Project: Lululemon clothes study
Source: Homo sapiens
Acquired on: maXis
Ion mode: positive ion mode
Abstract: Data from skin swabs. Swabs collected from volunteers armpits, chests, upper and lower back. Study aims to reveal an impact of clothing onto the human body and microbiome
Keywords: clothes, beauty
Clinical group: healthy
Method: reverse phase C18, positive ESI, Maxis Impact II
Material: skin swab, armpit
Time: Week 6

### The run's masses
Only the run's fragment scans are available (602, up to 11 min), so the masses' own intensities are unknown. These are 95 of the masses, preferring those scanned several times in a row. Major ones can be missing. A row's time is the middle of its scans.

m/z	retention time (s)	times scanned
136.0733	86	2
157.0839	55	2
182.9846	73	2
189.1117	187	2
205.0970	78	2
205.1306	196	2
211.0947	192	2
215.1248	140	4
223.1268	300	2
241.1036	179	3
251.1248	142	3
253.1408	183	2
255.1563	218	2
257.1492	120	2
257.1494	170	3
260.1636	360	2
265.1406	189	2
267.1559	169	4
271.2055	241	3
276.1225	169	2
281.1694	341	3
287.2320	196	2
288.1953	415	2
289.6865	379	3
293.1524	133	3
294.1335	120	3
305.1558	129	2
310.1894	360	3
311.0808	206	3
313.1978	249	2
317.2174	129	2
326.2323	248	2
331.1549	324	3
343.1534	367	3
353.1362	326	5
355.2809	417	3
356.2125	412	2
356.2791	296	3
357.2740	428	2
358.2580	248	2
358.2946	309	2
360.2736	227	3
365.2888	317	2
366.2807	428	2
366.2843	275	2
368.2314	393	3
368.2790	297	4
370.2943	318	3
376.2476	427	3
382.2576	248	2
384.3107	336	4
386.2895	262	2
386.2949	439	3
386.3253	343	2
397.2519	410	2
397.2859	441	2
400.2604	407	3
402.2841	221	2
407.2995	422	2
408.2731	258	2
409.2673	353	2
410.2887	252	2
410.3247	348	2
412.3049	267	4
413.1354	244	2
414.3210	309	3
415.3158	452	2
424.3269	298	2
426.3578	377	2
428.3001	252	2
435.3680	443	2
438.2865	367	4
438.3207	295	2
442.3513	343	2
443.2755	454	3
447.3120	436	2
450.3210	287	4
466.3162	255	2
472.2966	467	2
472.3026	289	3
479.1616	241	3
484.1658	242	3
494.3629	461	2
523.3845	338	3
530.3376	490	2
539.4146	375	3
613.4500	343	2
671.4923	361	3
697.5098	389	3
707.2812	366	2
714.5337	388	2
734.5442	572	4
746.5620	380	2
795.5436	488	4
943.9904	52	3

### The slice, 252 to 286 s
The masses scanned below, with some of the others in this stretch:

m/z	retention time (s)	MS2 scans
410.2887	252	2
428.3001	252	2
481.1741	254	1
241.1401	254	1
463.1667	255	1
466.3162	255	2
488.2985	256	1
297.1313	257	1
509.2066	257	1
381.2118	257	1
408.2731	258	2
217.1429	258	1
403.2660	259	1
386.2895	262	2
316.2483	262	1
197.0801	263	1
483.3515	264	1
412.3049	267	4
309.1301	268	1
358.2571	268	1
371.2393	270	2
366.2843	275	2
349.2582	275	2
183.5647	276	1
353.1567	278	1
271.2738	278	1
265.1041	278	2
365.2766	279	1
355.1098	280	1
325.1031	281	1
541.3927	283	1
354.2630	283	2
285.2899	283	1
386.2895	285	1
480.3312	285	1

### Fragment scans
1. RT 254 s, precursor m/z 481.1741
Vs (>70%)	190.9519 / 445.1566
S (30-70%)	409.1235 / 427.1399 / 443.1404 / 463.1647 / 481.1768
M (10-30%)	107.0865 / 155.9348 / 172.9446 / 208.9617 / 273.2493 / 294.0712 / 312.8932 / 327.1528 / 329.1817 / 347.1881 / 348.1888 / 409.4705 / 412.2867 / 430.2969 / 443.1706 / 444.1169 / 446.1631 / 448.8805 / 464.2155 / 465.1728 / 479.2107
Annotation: Neutral losses: H2O to 463.1647, 2 H2O to 445.1566, 3 H2O to 427.1399. Low-mass fragments fit 107.0865 C8H11+.

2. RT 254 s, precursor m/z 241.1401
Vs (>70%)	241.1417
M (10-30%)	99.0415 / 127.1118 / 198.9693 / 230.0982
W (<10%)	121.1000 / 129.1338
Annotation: Composition C11H22NaO4+; not identified further. Estimated probability 0.98. Likely class: Glycerolipids. This ion alone may not settle the call.
Annotated peaks:
- 241.1417 C11H22NaO4+ (precursor)
- 127.1118 C8H15O+
- 99.0415 C3H8NaO2+

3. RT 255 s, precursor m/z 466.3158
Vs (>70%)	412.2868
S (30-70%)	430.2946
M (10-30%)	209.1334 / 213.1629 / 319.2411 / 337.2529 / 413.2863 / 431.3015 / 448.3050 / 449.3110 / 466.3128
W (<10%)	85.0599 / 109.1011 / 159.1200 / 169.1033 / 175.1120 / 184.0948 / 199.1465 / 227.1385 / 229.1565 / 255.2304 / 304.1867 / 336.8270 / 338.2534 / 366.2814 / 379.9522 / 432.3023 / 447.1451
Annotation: Level 3: C26H43NO6 | [M+H]+ | glycocholic acid or isomer | CC(CCC(=O)NCC(=O)O)C1CCC2C3C(O)CC4CC(O)CCC4(C)C3CC(O)C12C. Compound class: Lipids and lipid-like molecules / Steroids and steroid derivatives.
Annotated peaks:
- 466.3128 C26H44NO6+ (precursor)
- 448.3050 C26H42NO5+
- 430.2946 C26H40NO4+
- 413.2863 C23H41O6+
- 412.2868 C26H38NO3+
- 337.2529 C24H33O+
- 319.2411 C24H31+
- 229.1565 C16H21O+
- 213.1629 C16H21+
- 209.1334 C16H17+
- 199.1465 C15H19+
- 169.1033 C13H13+

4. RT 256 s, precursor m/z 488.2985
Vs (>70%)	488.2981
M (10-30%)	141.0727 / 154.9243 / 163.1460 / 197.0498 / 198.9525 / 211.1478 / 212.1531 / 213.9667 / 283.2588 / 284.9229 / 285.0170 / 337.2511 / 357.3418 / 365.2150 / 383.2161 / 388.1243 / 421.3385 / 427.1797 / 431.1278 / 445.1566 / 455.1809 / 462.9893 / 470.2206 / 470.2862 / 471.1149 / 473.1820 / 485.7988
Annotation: Comes out with scan 3, and together they fit one molecule, C26H43NO6, as [M+H]+ there and [M+Na]+ here. The ion is then C26H43NNaO6+.

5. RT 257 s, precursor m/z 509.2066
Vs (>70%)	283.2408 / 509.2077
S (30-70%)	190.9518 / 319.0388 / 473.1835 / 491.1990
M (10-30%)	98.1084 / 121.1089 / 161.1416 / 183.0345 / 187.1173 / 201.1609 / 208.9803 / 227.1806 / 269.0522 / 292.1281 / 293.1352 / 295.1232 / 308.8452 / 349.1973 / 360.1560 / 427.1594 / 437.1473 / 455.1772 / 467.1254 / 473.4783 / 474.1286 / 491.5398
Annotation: Neutral losses: H2O to 491.1990, 2 H2O to 473.1835, 3 H2O to 455.1772. Low-mass fragments fit 161.1416 C6H17N4O+. Ranked ion formulas (unconfirmed): C23H33N4O7S+ 0.13.

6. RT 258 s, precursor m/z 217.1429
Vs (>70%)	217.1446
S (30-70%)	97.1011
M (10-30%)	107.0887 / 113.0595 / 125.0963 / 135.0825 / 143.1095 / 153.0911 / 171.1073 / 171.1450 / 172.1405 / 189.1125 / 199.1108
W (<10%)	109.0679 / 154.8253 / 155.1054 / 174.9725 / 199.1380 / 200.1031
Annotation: Tentatively azelaic acid monoethyl ester, CCOC(=O)CCCCCCCC(=O)O (C11H20O4, [M+H]+).

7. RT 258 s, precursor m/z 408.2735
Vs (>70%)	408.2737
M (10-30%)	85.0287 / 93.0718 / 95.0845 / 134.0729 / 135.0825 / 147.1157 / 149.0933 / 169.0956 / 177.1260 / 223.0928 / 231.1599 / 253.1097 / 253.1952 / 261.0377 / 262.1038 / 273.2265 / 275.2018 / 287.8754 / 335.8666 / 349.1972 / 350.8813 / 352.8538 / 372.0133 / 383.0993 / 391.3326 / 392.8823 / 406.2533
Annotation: Ion formula probably C23H38NO5+. This scan alone may not settle the call. Much of the strong signal is not assigned to this ion.

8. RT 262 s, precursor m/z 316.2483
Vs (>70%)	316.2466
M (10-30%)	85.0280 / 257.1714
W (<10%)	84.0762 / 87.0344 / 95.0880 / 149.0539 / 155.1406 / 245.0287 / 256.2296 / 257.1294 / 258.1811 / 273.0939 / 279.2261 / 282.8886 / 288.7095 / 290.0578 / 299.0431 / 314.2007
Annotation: Composition C17H34NO4+; not identified further.

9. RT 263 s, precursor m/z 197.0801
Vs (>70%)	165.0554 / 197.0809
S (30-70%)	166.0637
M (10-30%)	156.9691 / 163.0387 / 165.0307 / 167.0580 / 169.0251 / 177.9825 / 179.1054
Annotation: C10H13O4+; most likely C10H12O4 as [M+H]+. No structure assigned. Estimated probability 0.90.
Structure candidates for C10H12O4 [M+H]+, most likely first:
- 0.34 Methyl beta-orcinolcarboxylate, COC(=O)c1c(C)cc(O)c(C)c1O
- 0.05 Sparassol, COC(=O)c1c(C)cc(OC)cc1O
- 0.03 Methyl 3,4-dimethoxybenzoate, COC(=O)c1ccc(OC)c(OC)c1
- 0.58 not listed
Annotated peaks:
- 197.0809 C10H13O4+ (precursor)
- 165.0554 C9H9O3+
- 163.0387 C9H7O3+

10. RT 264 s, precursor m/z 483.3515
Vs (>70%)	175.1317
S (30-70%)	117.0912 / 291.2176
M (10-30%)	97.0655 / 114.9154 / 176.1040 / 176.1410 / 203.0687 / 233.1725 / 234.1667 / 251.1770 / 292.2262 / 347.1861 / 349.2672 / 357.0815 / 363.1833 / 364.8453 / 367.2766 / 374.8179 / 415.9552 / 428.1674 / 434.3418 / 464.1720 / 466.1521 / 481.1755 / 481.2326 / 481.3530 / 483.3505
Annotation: [M+H]+ of C24H50O9, probably PPG (8), CC(O)COC(C)COC(C)COC(C)COC(C)COC(C)COC(C)COC(C)CO. Much of the strong signal is not assigned to this ion.

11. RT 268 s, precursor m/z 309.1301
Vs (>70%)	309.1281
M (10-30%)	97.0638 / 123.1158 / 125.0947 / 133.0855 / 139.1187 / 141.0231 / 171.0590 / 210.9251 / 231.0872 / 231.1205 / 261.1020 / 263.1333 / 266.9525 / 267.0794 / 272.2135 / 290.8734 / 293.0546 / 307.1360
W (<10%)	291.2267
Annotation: Ion formula probably C14H22NaO6+. This ion alone may not settle the call.

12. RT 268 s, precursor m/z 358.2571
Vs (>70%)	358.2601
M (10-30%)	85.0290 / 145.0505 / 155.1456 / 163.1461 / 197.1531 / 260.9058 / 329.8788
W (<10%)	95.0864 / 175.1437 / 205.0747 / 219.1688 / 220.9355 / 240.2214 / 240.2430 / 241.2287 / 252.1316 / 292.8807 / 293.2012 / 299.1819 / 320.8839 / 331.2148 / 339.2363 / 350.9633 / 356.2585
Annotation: Neutral losses: C3H9N to 299.1819. Low-mass fragments fit 95.0864 C7H11+, 85.0290 C4H5O2+.

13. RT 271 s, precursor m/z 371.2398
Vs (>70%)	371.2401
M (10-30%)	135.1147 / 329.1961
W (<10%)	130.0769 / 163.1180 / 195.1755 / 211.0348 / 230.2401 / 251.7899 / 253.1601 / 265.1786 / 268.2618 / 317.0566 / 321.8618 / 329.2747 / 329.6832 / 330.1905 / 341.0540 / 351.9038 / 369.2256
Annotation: Composition C18H36NaO6+; not identified further. This ion alone may not settle the call.

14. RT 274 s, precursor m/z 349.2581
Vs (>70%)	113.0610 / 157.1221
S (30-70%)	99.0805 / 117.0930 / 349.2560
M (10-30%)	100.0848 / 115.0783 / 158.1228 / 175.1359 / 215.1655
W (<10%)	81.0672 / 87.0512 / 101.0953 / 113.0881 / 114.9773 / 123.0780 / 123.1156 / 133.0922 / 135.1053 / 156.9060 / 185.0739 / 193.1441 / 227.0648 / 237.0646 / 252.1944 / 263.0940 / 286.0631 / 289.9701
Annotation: Composition C18H37O6+; not identified further. This scan alone may not settle the call. Estimated probability 0.93.
Annotated peaks:
- 349.2560 C18H37O6+ (precursor)
- 215.1655 C12H23O3+
- 193.1441 C9H21O4+
- 157.1221 C9H17O2+
- 123.1156 C9H15+
- 117.0930 C6H13O2+
- 113.0610 C6H9O2+
- 101.0953 C6H13O+
- 99.0805 C6H11O+

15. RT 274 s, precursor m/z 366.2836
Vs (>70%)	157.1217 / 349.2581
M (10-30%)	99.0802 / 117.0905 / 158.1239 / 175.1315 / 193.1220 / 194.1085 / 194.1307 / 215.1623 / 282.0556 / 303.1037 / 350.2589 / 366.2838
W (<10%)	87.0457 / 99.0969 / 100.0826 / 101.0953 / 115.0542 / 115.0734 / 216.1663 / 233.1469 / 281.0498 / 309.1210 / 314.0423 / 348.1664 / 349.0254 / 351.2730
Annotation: C18H40NO6+; most likely C18H36O6 as [M+NH4]+. No structure assigned. Estimated probability 0.94.
Structure candidates for C18H36O6 [M+NH4]+, most likely first:
- 0.08 CC1COC(C)COC(C)COC(C)COC(C)COC(C)CO1
- 0.04 1,5,9,13,17,21-hexaoxacyclotetracosane, C1COCCCOCCCOCCCOCCCOCCCOC1
- 0.03 C=CCOCC(C)OCC(C)OCC(C)OCC(C)OCC(C)O
- 0.85 not listed
Annotated peaks:
- 366.2838 C18H40NO6+ (precursor)
- 349.2581 C18H37O6+
- 193.1220 C12H17O2+
- 175.1315 C9H19O3+
- 157.1217 C9H17O2+
- 117.0905 C6H13O2+
- 115.0542 C9H7+
- 101.0953 C6H13O+
- 99.0802 C6H11O+
- 87.0457 C4H7O2+

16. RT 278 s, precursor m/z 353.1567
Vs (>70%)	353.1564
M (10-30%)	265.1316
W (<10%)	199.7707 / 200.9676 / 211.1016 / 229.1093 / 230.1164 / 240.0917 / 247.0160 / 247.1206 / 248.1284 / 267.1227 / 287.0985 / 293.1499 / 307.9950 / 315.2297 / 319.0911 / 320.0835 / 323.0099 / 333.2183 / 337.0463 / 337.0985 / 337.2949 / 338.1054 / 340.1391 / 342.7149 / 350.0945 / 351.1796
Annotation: Ion formula probably C16H26NaO7+. This ion alone may not settle the call.

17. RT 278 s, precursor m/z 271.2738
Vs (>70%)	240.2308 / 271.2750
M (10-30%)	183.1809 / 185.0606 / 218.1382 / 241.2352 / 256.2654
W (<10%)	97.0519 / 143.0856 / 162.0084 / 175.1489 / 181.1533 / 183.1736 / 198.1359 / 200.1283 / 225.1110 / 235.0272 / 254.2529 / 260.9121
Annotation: [M+H]+ of C16H34N2O; a weak lead is putrescine-C12:0, CCCCCCCCCCCC(=O)NCCCCN or something close to it.

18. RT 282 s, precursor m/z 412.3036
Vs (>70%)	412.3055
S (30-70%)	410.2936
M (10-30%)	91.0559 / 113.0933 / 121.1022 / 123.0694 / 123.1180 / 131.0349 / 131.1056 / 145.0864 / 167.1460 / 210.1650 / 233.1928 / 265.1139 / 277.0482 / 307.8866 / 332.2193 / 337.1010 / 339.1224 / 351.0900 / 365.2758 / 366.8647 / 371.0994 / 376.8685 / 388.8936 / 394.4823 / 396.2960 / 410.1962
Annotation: Ion formula probably C23H42NO5+. This scan alone may not settle the call.

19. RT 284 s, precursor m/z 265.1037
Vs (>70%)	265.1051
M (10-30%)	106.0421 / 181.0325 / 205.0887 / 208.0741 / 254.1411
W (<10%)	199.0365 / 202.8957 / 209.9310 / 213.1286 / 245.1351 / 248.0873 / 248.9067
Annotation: Ion formula probably C12H18NaO5+. This ion alone may not settle the call.

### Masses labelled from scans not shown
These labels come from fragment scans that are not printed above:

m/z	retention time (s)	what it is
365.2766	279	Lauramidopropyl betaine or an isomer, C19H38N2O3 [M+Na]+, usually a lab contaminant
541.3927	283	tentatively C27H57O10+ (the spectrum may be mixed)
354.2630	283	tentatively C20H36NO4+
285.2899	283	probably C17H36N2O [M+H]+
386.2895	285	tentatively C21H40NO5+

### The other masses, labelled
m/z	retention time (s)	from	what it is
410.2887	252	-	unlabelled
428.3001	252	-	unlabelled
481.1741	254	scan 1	unlabelled
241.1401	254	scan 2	probably C11H22NaO4+
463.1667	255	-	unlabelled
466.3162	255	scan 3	tentatively glycocholic acid or an isomer, C26H43NO6 [M+H]+
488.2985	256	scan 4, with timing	probably [M+Na]+ of the molecule that gives 466.3162 (tentatively glycocholic acid or an isomer)
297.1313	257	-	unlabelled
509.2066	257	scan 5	unlabelled
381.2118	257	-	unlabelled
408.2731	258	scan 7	tentatively C23H38NO5+ (the spectrum may be mixed)
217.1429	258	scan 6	tentatively azelaic acid monoethyl ester, C11H20O4 [M+H]+
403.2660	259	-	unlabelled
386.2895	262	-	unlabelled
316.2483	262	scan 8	probably C17H34NO4+
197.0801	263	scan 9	probably C10H12O4 [M+H]+
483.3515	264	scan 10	likely PPG (8), C24H50O9 [M+H]+ (the spectrum may be mixed), usually a lab contaminant
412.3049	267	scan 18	tentatively C23H42NO5+
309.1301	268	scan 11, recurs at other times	tentatively C14H22NaO6+ (perhaps background, or a peak's tail)
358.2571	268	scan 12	unlabelled
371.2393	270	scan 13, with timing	probably [M+Na]+ of the molecule that gives 366.2843 (C18H36O6)
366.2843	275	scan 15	probably C18H36O6 [M+NH4]+
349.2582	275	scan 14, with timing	probably [M+H]+ of the molecule that gives 366.2843 (C18H36O6)
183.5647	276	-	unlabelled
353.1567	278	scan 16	tentatively C16H26NaO7+
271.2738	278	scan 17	tentatively putrescine-C12:0 or an isomer, C16H34N2O [M+H]+
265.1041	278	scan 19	tentatively C12H18NaO5+
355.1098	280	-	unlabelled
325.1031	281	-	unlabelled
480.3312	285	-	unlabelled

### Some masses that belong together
- At 255 s, 2 masses probably come from one molecule, tentatively glycocholic acid or an isomer (C26H43NO6): 466.3162 [M+H]+ and 488.2985 [M+Na]+.
- At 275 s, 3 masses probably come from one molecule, C18H36O6: 366.2843 [M+NH4]+, 349.2582 [M+H]+ and 371.2393 [M+Na]+.